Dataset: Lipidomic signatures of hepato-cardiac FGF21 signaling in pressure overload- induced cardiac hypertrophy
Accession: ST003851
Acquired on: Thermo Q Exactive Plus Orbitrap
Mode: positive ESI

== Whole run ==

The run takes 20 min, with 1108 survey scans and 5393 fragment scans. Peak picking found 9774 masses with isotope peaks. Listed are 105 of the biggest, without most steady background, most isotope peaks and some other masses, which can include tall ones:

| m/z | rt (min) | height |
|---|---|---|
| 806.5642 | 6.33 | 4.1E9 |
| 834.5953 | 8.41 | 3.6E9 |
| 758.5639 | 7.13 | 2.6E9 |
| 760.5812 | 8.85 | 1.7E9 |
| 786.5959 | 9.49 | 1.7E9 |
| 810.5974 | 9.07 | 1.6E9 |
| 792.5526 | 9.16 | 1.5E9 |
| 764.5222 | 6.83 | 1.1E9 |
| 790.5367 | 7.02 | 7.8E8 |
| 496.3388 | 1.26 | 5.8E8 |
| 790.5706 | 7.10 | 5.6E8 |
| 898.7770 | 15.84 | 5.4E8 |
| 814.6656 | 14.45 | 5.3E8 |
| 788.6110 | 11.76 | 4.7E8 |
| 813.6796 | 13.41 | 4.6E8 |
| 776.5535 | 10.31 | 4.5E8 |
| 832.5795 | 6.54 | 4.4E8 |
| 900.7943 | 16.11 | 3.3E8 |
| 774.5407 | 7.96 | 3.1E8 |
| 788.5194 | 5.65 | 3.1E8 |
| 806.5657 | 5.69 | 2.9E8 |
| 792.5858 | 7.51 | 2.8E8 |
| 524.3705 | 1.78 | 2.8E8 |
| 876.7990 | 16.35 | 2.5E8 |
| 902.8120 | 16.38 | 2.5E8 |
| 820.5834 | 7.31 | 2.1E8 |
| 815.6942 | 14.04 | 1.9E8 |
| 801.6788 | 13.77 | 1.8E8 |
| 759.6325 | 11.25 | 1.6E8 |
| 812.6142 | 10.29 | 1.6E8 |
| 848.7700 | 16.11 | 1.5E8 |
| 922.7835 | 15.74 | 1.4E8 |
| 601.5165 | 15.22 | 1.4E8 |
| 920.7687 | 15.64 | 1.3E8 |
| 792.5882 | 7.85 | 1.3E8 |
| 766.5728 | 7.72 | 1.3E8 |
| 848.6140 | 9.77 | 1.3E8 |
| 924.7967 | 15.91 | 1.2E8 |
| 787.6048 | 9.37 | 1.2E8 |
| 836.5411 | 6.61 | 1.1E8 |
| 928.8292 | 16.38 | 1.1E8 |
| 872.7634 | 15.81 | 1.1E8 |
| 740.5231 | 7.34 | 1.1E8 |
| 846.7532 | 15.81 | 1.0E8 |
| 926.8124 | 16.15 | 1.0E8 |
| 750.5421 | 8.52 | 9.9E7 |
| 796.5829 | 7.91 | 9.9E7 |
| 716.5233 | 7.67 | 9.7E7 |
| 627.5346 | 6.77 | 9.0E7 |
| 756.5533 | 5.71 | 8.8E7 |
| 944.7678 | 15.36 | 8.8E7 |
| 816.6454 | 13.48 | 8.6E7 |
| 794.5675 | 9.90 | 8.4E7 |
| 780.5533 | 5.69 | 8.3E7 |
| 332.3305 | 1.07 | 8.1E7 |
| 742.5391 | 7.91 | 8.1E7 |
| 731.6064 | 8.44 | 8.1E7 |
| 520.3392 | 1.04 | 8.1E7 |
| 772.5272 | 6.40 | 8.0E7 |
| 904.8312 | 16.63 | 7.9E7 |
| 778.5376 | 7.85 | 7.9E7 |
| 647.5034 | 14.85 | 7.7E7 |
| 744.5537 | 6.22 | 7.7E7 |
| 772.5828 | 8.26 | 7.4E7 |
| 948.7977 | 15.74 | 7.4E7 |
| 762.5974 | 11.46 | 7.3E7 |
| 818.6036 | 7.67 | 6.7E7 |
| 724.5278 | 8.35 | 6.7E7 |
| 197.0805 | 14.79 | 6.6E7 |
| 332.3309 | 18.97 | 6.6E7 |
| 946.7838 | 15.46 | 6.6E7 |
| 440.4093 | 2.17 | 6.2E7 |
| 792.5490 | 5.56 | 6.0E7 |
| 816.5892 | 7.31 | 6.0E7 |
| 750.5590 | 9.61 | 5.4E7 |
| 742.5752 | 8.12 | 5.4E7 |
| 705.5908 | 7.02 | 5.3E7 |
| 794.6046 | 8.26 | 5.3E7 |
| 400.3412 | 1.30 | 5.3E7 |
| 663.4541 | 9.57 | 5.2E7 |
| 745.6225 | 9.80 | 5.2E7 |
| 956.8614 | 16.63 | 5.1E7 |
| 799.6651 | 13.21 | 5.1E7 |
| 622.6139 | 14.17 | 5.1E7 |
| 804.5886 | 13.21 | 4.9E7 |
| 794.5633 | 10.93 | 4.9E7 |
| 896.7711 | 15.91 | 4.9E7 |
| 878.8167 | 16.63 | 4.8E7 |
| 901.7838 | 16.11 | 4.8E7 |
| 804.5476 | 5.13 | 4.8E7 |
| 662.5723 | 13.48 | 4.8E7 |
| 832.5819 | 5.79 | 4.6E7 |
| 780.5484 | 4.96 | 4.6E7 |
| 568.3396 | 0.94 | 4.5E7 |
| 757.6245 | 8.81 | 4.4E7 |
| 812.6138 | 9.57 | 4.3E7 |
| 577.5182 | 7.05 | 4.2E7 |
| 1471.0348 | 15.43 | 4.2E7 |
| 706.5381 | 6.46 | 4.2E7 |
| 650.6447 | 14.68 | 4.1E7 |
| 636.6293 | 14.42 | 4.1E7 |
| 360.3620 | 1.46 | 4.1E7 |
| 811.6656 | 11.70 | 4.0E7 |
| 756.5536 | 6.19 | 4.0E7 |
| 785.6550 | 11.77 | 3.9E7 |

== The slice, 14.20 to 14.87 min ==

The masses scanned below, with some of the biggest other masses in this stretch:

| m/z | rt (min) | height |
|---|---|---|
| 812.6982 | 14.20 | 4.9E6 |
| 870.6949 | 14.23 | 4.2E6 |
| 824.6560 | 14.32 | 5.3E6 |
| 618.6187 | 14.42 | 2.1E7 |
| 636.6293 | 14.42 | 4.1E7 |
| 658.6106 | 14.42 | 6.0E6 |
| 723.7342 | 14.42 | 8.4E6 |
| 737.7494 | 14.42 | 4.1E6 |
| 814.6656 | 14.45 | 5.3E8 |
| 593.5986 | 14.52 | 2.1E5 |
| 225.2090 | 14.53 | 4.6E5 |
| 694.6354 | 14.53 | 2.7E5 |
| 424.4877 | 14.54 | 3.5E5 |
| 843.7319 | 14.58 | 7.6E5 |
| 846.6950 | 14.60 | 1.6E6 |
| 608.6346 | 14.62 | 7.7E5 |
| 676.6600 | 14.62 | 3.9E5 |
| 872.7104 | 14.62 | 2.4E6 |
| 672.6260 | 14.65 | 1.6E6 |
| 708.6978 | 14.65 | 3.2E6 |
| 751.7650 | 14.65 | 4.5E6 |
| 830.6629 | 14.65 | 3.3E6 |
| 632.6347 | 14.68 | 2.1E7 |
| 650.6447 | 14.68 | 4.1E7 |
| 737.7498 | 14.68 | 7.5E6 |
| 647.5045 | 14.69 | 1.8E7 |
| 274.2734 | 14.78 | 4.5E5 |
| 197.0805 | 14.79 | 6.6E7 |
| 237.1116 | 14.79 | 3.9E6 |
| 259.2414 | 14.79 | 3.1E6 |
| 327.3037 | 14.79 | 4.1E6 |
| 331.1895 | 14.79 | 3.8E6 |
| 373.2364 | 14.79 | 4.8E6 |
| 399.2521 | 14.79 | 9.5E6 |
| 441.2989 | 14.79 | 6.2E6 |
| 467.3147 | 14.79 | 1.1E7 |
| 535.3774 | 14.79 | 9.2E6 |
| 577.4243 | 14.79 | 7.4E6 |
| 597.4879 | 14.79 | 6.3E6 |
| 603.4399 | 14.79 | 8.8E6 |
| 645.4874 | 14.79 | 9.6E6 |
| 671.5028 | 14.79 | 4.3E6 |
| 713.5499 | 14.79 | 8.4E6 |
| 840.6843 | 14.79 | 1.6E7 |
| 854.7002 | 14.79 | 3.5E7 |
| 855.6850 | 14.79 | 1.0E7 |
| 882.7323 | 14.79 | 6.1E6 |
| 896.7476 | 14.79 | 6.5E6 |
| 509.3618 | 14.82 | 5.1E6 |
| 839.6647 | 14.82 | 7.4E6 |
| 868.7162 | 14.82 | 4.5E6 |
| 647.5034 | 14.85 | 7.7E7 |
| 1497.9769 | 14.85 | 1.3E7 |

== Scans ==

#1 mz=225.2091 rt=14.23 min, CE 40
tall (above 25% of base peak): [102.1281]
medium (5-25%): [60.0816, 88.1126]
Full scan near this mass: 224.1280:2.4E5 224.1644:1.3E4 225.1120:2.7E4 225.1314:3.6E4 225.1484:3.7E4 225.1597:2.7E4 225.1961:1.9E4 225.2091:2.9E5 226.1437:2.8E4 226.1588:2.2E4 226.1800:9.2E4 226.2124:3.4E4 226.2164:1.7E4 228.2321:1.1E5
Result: Small ions: 102.1281 C6H16N+, 88.1126 C5H14N+, 60.0816 C3H10N+. No formula scored well. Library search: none.

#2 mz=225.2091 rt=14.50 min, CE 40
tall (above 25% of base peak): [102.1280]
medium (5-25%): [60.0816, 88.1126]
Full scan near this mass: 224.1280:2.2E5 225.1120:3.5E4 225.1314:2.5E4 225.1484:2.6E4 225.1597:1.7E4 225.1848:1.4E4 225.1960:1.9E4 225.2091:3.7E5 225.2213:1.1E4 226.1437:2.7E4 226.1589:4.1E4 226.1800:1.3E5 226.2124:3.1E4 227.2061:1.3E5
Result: Small ions: 102.1280 C6H16N+, 88.1126 C5H14N+, 60.0816 C3H10N+. No formula scored well. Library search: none.

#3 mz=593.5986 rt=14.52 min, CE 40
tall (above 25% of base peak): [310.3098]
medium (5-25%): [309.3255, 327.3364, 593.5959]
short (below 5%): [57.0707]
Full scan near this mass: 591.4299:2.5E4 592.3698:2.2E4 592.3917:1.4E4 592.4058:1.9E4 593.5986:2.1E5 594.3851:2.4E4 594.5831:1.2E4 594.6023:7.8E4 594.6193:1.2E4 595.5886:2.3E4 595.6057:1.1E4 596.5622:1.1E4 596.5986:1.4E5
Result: Likely CCCCCCCCCCCCCCCCCC(=O)NCCNC(=O)CCCCCCCCCCCCCCCCC or a close isomer (C38H76N2O2, [M+H]+). Likely class: Fatty Acyls.
Annotated peaks: 309.3255 = C20H41N2+; 310.3098 = C20H40NO+; 327.3364 = C20H43N2O+; 593.5959 = C38H77N2O2+ (precursor)

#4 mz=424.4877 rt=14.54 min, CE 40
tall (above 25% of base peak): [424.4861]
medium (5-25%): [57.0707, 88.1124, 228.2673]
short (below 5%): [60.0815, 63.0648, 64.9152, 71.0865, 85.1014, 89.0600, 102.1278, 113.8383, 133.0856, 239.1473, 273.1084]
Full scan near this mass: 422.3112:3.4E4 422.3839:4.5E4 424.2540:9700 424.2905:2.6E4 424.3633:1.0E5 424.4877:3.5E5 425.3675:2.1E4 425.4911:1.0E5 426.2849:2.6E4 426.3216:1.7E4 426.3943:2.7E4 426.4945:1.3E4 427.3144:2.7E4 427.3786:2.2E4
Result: Ion formula C29H62N+; adduct and structure open. This scan alone may not settle the call.
Ranked candidates: 9% N-methyl-N-tetradecyltetradecan-1-amine, CCCCCCCCCCCCCCN(C)CCCCCCCCCCCCCC as [M+H]+; 6% butyl-didodecyl-methylazanium, CCCCCCCCCCCC[N+](C)(CCCC)CCCCCCCCCCCC as [M]+; 4% CCCCCCCCCCCCCC[N+](C)(CCCC)CCCCCCCCCC as [M]+ (in silico); 4% dimethyl-tetradecyl-tridecylazanium, CCCCCCCCCCCCCC[N+](C)(C)CCCCCCCCCCCCC as [M]+; 77% other
Annotated peaks: 57.0707 = C4H9+; 60.0815 = C3H10N+; 71.0865 = C5H11+; 85.1014 = C6H13+; 88.1124 = C5H14N+; 102.1278 = C6H16N+; 424.4861 = C29H62N+ (precursor)

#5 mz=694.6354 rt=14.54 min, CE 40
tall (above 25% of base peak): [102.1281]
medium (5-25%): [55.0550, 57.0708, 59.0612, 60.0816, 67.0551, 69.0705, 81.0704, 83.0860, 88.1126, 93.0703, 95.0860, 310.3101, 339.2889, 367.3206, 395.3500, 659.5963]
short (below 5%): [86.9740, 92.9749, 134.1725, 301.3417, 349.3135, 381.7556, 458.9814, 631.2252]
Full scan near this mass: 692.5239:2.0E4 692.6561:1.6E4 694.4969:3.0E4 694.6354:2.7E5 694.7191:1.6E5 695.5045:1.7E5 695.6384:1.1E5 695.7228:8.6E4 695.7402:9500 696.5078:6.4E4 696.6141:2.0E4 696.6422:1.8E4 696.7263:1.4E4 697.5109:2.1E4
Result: Ion formula C43H84NO5+; adduct and structure open. Likely class: Glycerolipids.
Annotated peaks: 55.0550 = C4H7+; 57.0708 = C4H9+; 67.0551 = C5H7+; 69.0705 = C5H9+; 81.0704 = C6H9+; 83.0860 = C6H11+; 93.0703 = C7H9+; 95.0860 = C7H11+; 310.3101 = C20H40NO+; 339.2889 = C21H39O3+; 367.3206 = C23H43O3+; 659.5963 = C43H79O4+ (loss of H2O + NH3)

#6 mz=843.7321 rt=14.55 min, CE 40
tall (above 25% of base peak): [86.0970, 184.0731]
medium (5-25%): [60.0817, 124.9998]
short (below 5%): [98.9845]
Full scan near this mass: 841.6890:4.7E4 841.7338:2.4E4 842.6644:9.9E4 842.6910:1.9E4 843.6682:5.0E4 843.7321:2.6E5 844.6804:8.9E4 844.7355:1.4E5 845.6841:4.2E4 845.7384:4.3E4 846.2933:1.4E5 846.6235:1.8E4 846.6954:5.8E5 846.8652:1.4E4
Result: Level 3: SM 44:1;O2 | C49H99N2O6P | [M+H]+. Only the total of carbons and double bonds is known.
Annotated peaks: 60.0817 = C3H10N+; 86.0970 = C5H12N+; 124.9998 = C2H6O4P+

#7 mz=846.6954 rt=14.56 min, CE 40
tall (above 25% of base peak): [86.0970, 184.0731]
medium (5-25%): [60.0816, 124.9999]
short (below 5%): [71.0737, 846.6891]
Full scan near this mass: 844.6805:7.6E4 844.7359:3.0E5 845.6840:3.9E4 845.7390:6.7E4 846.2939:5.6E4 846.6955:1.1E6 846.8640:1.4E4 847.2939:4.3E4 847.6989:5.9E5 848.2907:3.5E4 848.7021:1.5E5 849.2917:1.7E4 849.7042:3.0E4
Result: phosphatidylcholine; PC 40:0; C48H96NO8P; [M+H]+. Sum composition; the individual chains are not resolved.
Annotated peaks: 60.0816 = C3H10N+; 86.0970 = C5H12N+; 124.9999 = C2H6O4P+; 846.6891 = C48H97NO8P+ (precursor)

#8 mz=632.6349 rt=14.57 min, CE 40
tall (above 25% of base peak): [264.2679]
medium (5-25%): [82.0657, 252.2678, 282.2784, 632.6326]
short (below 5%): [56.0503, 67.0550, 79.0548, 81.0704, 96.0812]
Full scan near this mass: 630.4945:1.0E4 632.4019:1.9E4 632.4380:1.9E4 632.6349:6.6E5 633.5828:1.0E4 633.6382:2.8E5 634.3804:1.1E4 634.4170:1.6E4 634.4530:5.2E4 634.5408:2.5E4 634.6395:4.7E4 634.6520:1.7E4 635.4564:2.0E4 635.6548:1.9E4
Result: The fragments point to ceramide: Cer 18:1;O2/24:0, C42H83NO3, [M+H-H2O]+.
Annotated peaks: 82.0657 = C5H8N+; 96.0812 = C6H10N+; 252.2678 = C17H34N+; 264.2679 = C18H34N+; 282.2784 = C18H36NO+; 632.6326 = C42H82NO2+ (precursor)

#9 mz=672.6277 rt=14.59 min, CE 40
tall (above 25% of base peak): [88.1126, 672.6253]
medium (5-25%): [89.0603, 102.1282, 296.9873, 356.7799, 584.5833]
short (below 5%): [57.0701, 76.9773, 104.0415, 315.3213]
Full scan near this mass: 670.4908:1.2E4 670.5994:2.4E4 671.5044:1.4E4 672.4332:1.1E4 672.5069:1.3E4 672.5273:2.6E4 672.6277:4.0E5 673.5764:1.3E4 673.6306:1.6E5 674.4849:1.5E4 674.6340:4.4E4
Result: Lipid Cer 42:1;O2 (C42H83NO3, [M+Na]+); chains and positions are not fixed. Another ion of the same compound would help confirm this.
Annotated peaks: 57.0701 = C4H9+; 88.1126 = C5H14N+; 102.1282 = C6H16N+; 672.6253 = C42H83NNaO3+ (precursor)

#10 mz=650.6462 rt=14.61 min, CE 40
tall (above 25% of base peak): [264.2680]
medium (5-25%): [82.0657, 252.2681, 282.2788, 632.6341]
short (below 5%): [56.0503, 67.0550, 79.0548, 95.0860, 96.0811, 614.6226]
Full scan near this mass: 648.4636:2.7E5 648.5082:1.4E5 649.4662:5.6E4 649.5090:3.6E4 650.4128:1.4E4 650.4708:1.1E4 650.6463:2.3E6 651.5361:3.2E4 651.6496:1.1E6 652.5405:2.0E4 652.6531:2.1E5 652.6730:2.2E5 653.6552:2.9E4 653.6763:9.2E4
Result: Appears at about the same time as scan 8, and together they fit one molecule, C42H83NO3, as [M+H-H2O]+ there and [M+H]+ here. Level 3: Cer 18:1;O2/24:0 | C42H83NO3 | [M+H]+.
Annotated peaks: 67.0550 = C5H7+; 82.0657 = C5H8N+; 96.0811 = C6H10N+; 252.2681 = C17H34N+; 264.2680 = C18H34N+; 282.2788 = C18H36NO+; 632.6341 = C42H82NO2+ (loss of H2O)

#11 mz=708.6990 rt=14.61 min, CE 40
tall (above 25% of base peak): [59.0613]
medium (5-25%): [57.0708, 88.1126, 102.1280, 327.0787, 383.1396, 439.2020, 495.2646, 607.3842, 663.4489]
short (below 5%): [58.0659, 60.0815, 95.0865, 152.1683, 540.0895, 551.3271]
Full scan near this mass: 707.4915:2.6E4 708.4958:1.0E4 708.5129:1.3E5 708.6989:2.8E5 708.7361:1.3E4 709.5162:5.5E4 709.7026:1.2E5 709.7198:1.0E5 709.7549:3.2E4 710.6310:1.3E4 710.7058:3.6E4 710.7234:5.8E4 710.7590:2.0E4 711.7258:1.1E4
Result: Small ions: 102.1280 C6H16N+, 88.1126 C5H14N+, 59.0613 C2H7N2+, 57.0708 C4H9+. No formula scored well. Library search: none.

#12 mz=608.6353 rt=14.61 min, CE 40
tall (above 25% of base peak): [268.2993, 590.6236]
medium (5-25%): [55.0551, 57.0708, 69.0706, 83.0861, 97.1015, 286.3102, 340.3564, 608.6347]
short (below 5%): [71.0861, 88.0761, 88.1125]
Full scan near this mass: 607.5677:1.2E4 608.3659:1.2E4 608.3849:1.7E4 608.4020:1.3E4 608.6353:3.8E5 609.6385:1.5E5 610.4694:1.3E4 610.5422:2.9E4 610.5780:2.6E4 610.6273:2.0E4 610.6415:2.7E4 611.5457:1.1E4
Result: Likely formula C40H81NO2 ([M+H]+, ion C40H82NO2+).
Annotated peaks: 55.0551 = C4H7+; 57.0708 = C4H9+; 69.0706 = C5H9+; 83.0861 = C6H11+; 97.1015 = C7H13+; 268.2993 = C18H38N+; 286.3102 = C18H40NO+; 340.3564 = C22H46NO+; 590.6236 = C40H80NO+ (loss of H2O); 608.6347 = C40H82NO2+ (precursor)

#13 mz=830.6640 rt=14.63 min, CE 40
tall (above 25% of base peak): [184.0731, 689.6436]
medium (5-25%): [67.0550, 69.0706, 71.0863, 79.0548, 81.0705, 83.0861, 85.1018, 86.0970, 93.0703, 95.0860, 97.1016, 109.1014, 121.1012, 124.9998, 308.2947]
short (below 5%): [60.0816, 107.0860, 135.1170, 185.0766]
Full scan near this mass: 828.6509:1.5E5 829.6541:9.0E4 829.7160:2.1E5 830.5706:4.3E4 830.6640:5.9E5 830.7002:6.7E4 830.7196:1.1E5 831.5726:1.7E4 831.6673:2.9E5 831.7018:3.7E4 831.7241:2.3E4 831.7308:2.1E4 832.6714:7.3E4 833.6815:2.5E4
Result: Ion formula C47H93NO8P+; adduct and structure open.
Annotated peaks: 60.0816 = C3H10N+; 67.0550 = C5H7+; 69.0706 = C5H9+; 71.0863 = C5H11+; 79.0548 = C6H7+; 81.0705 = C6H9+; 83.0861 = C6H11+; 85.1018 = C6H13+; 86.0970 = C5H12N+; 93.0703 = C7H9+; 95.0860 = C7H11+; 97.1016 = C7H13+; 109.1014 = C8H13+; 121.1012 = C9H13+; 124.9998 = C2H6O4P+; 308.2947 = C20H38NO+; 689.6436 = C45H85O4+ (loss of C2H8NO4P)

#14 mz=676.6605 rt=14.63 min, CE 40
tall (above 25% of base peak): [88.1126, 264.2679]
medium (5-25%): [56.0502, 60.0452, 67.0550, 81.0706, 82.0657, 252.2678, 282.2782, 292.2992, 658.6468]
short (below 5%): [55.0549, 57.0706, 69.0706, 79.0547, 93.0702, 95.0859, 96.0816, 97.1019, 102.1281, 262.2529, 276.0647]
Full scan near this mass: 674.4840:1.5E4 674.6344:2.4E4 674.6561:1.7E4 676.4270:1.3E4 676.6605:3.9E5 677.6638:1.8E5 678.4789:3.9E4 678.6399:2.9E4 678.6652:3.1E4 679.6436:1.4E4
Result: ceramide; Cer 18:1;O2/26:1; C44H85NO3; [M+H]+. Double-bond positions are not determined.
Annotated peaks: 56.0502 = C3H6N+; 60.0452 = C2H6NO+; 67.0550 = C5H7+; 69.0706 = C5H9+; 81.0706 = C6H9+; 82.0657 = C5H8N+; 88.1126 = C5H14N+; 93.0702 = C7H9+; 252.2678 = C17H34N+; 262.2529 = C18H32N+; 264.2679 = C18H34N+; 282.2782 = C18H36NO+; 292.2992 = C20H38N+

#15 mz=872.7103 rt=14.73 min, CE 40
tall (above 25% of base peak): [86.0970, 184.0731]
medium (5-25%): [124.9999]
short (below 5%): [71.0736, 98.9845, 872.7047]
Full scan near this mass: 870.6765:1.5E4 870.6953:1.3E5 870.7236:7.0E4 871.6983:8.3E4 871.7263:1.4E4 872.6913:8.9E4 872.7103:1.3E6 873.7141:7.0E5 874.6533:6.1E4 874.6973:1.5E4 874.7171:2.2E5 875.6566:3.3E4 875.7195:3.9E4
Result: [M+H]+ of PC 42:1, C50H98NO8P (rule-based lipid annotation). Only the total of carbons and double bonds is known.
Annotated peaks: 86.0970 = C5H12N+; 124.9999 = C2H6O4P+; 872.7047 = C50H99NO8P+ (precursor)

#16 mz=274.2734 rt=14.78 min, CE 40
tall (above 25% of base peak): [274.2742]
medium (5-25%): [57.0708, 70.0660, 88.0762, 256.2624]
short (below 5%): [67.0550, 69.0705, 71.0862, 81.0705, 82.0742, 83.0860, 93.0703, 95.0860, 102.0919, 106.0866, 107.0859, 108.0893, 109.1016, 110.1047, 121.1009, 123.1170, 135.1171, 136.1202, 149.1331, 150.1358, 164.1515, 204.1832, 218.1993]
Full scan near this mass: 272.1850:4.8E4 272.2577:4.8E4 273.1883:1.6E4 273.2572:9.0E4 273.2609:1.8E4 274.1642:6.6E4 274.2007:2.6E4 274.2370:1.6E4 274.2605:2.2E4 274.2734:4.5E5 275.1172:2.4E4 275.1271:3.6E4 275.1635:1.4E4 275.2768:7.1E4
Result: Ion formula C16H36NO2+; adduct and structure open.
Annotated peaks: 57.0708 = C4H9+; 67.0550 = C5H7+; 69.0705 = C5H9+; 71.0862 = C5H11+; 81.0705 = C6H9+; 83.0860 = C6H11+; 93.0703 = C7H9+; 95.0860 = C7H11+; 107.0859 = C8H11+; 109.1016 = C8H13+; 121.1009 = C9H13+; 123.1170 = C9H15+; 135.1171 = C10H15+; 149.1331 = C11H17+; 274.2742 = C16H36NO2+ (precursor)

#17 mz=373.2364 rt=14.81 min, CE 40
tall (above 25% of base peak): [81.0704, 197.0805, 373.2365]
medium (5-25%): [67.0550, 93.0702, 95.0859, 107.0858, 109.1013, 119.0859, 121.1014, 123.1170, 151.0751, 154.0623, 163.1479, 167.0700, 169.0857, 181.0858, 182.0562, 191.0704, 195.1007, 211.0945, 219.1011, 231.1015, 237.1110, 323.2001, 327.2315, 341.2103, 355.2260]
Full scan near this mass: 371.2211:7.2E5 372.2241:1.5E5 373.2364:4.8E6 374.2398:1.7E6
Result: Ion formula C23H33O4+; adduct and structure open.
Annotated peaks: 67.0550 = C5H7+; 81.0704 = C6H9+; 93.0702 = C7H9+; 95.0859 = C7H11+; 107.0858 = C8H11+; 109.1013 = C8H13+; 119.0859 = C9H11+; 121.1014 = C9H13+; 123.1170 = C9H15+; 151.0751 = C9H11O2+; 154.0623 = C8H10O3+•; 163.1479 = C12H19+; 167.0700 = C9H11O3+; 169.0857 = C9H13O3+; 181.0858 = C10H13O3+ (loss of C13H20O); 191.0704 = C11H11O3+ (loss of C12H22O); 197.0805 = C10H13O4+ (loss of C13H20); 219.1011 = C13H15O3+ (loss of C10H18O); 231.1015 = C14H15O3+ (loss of C9H18O); 323.2001 = C22H27O2+; 327.2315 = C22H31O2+ (loss of CH2O2); 341.2103 = C22H29O3+ (loss of CH4O); 355.2260 = C23H31O3+ (loss of H2O); 373.2365 = C23H33O4+ (precursor)

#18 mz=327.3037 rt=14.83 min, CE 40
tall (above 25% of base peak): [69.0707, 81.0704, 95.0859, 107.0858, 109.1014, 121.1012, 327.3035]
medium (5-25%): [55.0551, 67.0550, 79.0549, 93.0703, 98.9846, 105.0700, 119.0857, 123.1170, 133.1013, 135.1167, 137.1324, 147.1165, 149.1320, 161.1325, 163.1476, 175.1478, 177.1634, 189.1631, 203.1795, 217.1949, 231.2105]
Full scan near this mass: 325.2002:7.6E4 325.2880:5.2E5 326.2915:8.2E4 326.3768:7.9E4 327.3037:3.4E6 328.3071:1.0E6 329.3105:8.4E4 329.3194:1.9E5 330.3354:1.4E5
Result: Ion formula C24H39+; adduct and structure open.
Annotated peaks: 55.0551 = C4H7+; 67.0550 = C5H7+; 69.0707 = C5H9+; 79.0549 = C6H7+; 81.0704 = C6H9+; 93.0703 = C7H9+; 95.0859 = C7H11+; 105.0700 = C8H9+; 107.0858 = C8H11+; 109.1014 = C8H13+; 119.0857 = C9H11+; 121.1012 = C9H13+; 123.1170 = C9H15+; 133.1013 = C10H13+ (loss of C14H26); 135.1167 = C10H15+ (loss of C14H24); 137.1324 = C10H17+ (loss of C14H22); 147.1165 = C11H15+ (loss of C13H24); 149.1320 = C11H17+ (loss of C13H22); 161.1325 = C12H17+ (loss of C12H22); 163.1476 = C12H19+ (loss of C12H20); 175.1478 = C13H19+ (loss of C11H20); 177.1634 = C13H21+ (loss of C11H18); 203.1795 = C15H23+ (loss of C9H16); 217.1949 = C16H25+ (loss of C8H14); 231.2105 = C17H27+ (loss of C7H12); 327.3035 = C24H39+ (precursor)

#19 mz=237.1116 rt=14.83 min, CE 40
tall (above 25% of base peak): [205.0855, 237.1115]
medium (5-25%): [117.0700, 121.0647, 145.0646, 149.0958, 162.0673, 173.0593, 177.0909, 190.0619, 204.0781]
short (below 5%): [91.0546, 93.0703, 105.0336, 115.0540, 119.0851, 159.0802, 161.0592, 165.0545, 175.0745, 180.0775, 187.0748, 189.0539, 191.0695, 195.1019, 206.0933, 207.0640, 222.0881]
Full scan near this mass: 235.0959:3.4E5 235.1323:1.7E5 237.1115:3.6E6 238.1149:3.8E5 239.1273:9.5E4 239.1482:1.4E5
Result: Ion formula C13H17O4+; adduct and structure open.
Annotated peaks: 91.0546 = C7H7+ (loss of C6H10O4); 93.0703 = C7H9+ (loss of C6H8O4); 105.0336 = C7H5O+ (loss of C6H12O3); 115.0540 = C9H7+ (loss of C4H10O4); 117.0700 = C9H9+ (loss of C4H8O4); 119.0851 = C9H11+ (loss of C4H6O4); 121.0647 = C8H9O+ (loss of C5H8O3); 145.0646 = C10H9O+ (loss of C3H8O3); 149.0958 = C10H13O+ (loss of C3H4O3); 159.0802 = C11H11O+ (loss of C2H6O3); 161.0592 = C10H9O2+ (loss of C3H8O2); 162.0673 = C10H10O2+•; 165.0545 = C9H9O3+ (loss of C4H8O); 173.0593 = C11H9O2+; 177.0909 = C11H13O2+ (loss of C2H4O2); 187.0748 = C12H11O2+; 190.0619 = C11H10O3+•; 195.1019 = C11H15O3+ (loss of C2H2O); 204.0781 = C12H12O3+•; 205.0855 = C12H13O3+ (loss of CH4O); 237.1115 = C13H17O4+ (precursor)

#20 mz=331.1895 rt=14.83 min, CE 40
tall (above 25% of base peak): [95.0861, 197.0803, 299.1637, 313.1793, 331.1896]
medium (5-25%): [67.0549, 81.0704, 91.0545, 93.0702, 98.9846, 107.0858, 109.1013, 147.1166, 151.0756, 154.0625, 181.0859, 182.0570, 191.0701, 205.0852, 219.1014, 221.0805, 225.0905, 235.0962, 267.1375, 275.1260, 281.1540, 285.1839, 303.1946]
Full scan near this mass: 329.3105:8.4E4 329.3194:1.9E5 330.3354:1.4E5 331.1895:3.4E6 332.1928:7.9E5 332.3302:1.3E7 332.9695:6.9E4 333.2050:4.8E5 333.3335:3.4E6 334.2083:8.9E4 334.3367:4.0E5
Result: Ion formula C20H27O4+; adduct and structure open.
Annotated peaks: 67.0549 = C5H7+; 81.0704 = C6H9+; 91.0545 = C7H7+; 93.0702 = C7H9+; 95.0861 = C7H11+; 107.0858 = C8H11+; 109.1013 = C8H13+; 147.1166 = C11H15+ (loss of C9H12O4); 151.0756 = C9H11O2+ (loss of C11H16O2); 154.0625 = C8H10O3+•; 181.0859 = C10H13O3+ (loss of C10H14O); 182.0570 = C9H10O4+•; 191.0701 = C11H11O3+ (loss of C9H16O); 197.0803 = C10H13O4+ (loss of C10H14); 205.0852 = C12H13O3+ (loss of C8H14O); 219.1014 = C13H15O3+ (loss of C7H12O); 221.0805 = C12H13O4+ (loss of C8H14); 235.0962 = C13H15O4+ (loss of C7H12); 267.1375 = C18H19O2+; 281.1540 = C19H21O2+; 299.1637 = C19H23O3+ (loss of CH4O); 303.1946 = C19H27O3+ (loss of CO); 313.1793 = C20H25O3+ (loss of H2O); 331.1896 = C20H27O4+ (precursor)

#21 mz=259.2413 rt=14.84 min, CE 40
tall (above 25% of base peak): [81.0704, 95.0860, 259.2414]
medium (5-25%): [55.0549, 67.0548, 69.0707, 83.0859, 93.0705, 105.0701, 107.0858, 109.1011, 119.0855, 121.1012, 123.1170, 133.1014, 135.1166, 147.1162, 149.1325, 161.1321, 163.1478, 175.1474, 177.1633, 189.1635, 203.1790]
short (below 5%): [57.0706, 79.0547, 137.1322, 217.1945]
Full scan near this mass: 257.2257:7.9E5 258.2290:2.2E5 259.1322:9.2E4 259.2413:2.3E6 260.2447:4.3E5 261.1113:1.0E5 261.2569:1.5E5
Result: Ion formula C19H31+; adduct and structure open.
Annotated peaks: 55.0549 = C4H7+; 57.0706 = C4H9+; 67.0548 = C5H7+ (loss of C14H24); 69.0707 = C5H9+ (loss of C14H22); 79.0547 = C6H7+ (loss of C13H24); 81.0704 = C6H9+ (loss of C13H22); 83.0859 = C6H11+ (loss of C13H20); 93.0705 = C7H9+ (loss of C12H22); 95.0860 = C7H11+ (loss of C12H20); 105.0701 = C8H9+ (loss of C11H22); 107.0858 = C8H11+ (loss of C11H20); 109.1011 = C8H13+ (loss of C11H18); 119.0855 = C9H11+ (loss of C10H20); 121.1012 = C9H13+ (loss of C10H18); 123.1170 = C9H15+ (loss of C10H16); 133.1014 = C10H13+ (loss of C9H18); 135.1166 = C10H15+ (loss of C9H16); 137.1322 = C10H17+ (loss of C9H14); 147.1162 = C11H15+ (loss of C8H16); 149.1325 = C11H17+ (loss of C8H14); 161.1321 = C12H17+ (loss of C7H14); 163.1478 = C12H19+ (loss of C7H12); 177.1633 = C13H21+ (loss of C6H10); 189.1635 = C14H21+ (loss of C5H10); 203.1790 = C15H23+ (loss of C4H8); 217.1945 = C16H25+ (loss of C3H6); 259.2414 = C19H31+ (precursor)

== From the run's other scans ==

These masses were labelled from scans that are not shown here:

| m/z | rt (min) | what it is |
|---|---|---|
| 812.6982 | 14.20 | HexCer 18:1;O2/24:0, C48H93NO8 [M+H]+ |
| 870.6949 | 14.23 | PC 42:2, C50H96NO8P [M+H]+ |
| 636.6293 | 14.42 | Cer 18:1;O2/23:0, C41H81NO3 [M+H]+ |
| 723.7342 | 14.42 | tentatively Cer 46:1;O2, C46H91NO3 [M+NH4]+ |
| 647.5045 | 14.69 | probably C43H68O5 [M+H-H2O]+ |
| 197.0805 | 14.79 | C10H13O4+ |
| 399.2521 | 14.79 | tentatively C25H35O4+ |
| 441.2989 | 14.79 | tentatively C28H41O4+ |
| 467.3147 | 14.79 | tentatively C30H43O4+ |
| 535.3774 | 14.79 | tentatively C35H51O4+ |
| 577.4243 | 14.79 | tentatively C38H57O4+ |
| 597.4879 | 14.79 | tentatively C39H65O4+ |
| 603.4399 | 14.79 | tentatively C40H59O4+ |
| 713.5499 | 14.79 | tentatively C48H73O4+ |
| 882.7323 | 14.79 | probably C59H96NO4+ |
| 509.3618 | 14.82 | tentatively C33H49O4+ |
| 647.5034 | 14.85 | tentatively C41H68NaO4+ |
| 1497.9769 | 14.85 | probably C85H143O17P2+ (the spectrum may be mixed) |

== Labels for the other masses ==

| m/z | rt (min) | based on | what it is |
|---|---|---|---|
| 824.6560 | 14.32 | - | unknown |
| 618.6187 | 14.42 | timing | probably [M+H-H2O]+ of the molecule that gives 636.6293 (Cer 18:1;O2/23:0) |
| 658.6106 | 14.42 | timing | probably [M+Na]+ of the molecule that gives 636.6293 (Cer 18:1;O2/23:0) |
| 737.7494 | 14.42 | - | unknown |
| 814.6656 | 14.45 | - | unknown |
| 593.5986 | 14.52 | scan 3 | likely CCCCCCCCCCCCCCCCCC(=O)NCCNC(=O)CCCCCCCCCCCCCCCCC or an isomer, C38H76N2O2 [M+H]+, usually a lab contaminant |
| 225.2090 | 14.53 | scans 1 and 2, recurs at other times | unknown (perhaps background, or a peak's tail) |
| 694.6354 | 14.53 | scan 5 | C43H84NO5+ |
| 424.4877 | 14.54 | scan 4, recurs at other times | probably C29H62N+ (perhaps background, or a peak's tail) |
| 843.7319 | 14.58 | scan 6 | SM 44:1;O2, C49H99N2O6P [M+H]+ |
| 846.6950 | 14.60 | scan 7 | PC 40:0, C48H96NO8P [M+H]+ |
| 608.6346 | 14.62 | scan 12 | probably C40H81NO2 [M+H]+ |
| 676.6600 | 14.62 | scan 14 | Cer 18:1;O2/26:1, C44H85NO3 [M+H]+ |
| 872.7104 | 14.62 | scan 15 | PC 42:1, C50H98NO8P [M+H]+ |
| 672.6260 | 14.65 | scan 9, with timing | probably [M+Na]+ of the molecule that gives 650.6447 (Cer 18:1;O2/24:0) |
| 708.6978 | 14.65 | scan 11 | unknown |
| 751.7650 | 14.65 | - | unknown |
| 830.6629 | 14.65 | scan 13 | C47H93NO8P+ |
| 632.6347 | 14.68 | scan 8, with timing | probably [M+H-H2O]+ of the molecule that gives 650.6447 (Cer 18:1;O2/24:0) |
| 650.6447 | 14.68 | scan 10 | Cer 18:1;O2/24:0, C42H83NO3 [M+H]+ |
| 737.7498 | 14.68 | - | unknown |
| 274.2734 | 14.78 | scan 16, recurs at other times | C16H36NO2+ (perhaps background, or a peak's tail) |
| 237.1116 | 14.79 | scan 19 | C13H17O4+ |
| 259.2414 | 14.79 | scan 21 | C19H31+ |
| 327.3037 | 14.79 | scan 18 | C24H39+ |
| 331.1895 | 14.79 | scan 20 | C20H27O4+ |
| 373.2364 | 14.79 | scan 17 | C23H33O4+ |
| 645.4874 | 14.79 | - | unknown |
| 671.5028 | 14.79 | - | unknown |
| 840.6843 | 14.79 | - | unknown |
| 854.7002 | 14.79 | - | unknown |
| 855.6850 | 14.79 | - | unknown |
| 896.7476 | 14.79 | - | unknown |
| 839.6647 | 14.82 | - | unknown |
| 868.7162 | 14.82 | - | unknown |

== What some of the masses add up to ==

- At 14.42 min, 3 masses probably come from one molecule, Cer 18:1;O2/23:0 (C41H81NO3): 636.6293 [M+H]+, 658.6106 [M+Na]+ and 618.6187 [M+H-H2O]+.
- At 14.68 min, 3 masses probably come from one molecule, Cer 18:1;O2/24:0 (C42H83NO3): 650.6447 [M+H]+, 672.6260 [M+Na]+ and 632.6347 [M+H-H2O]+.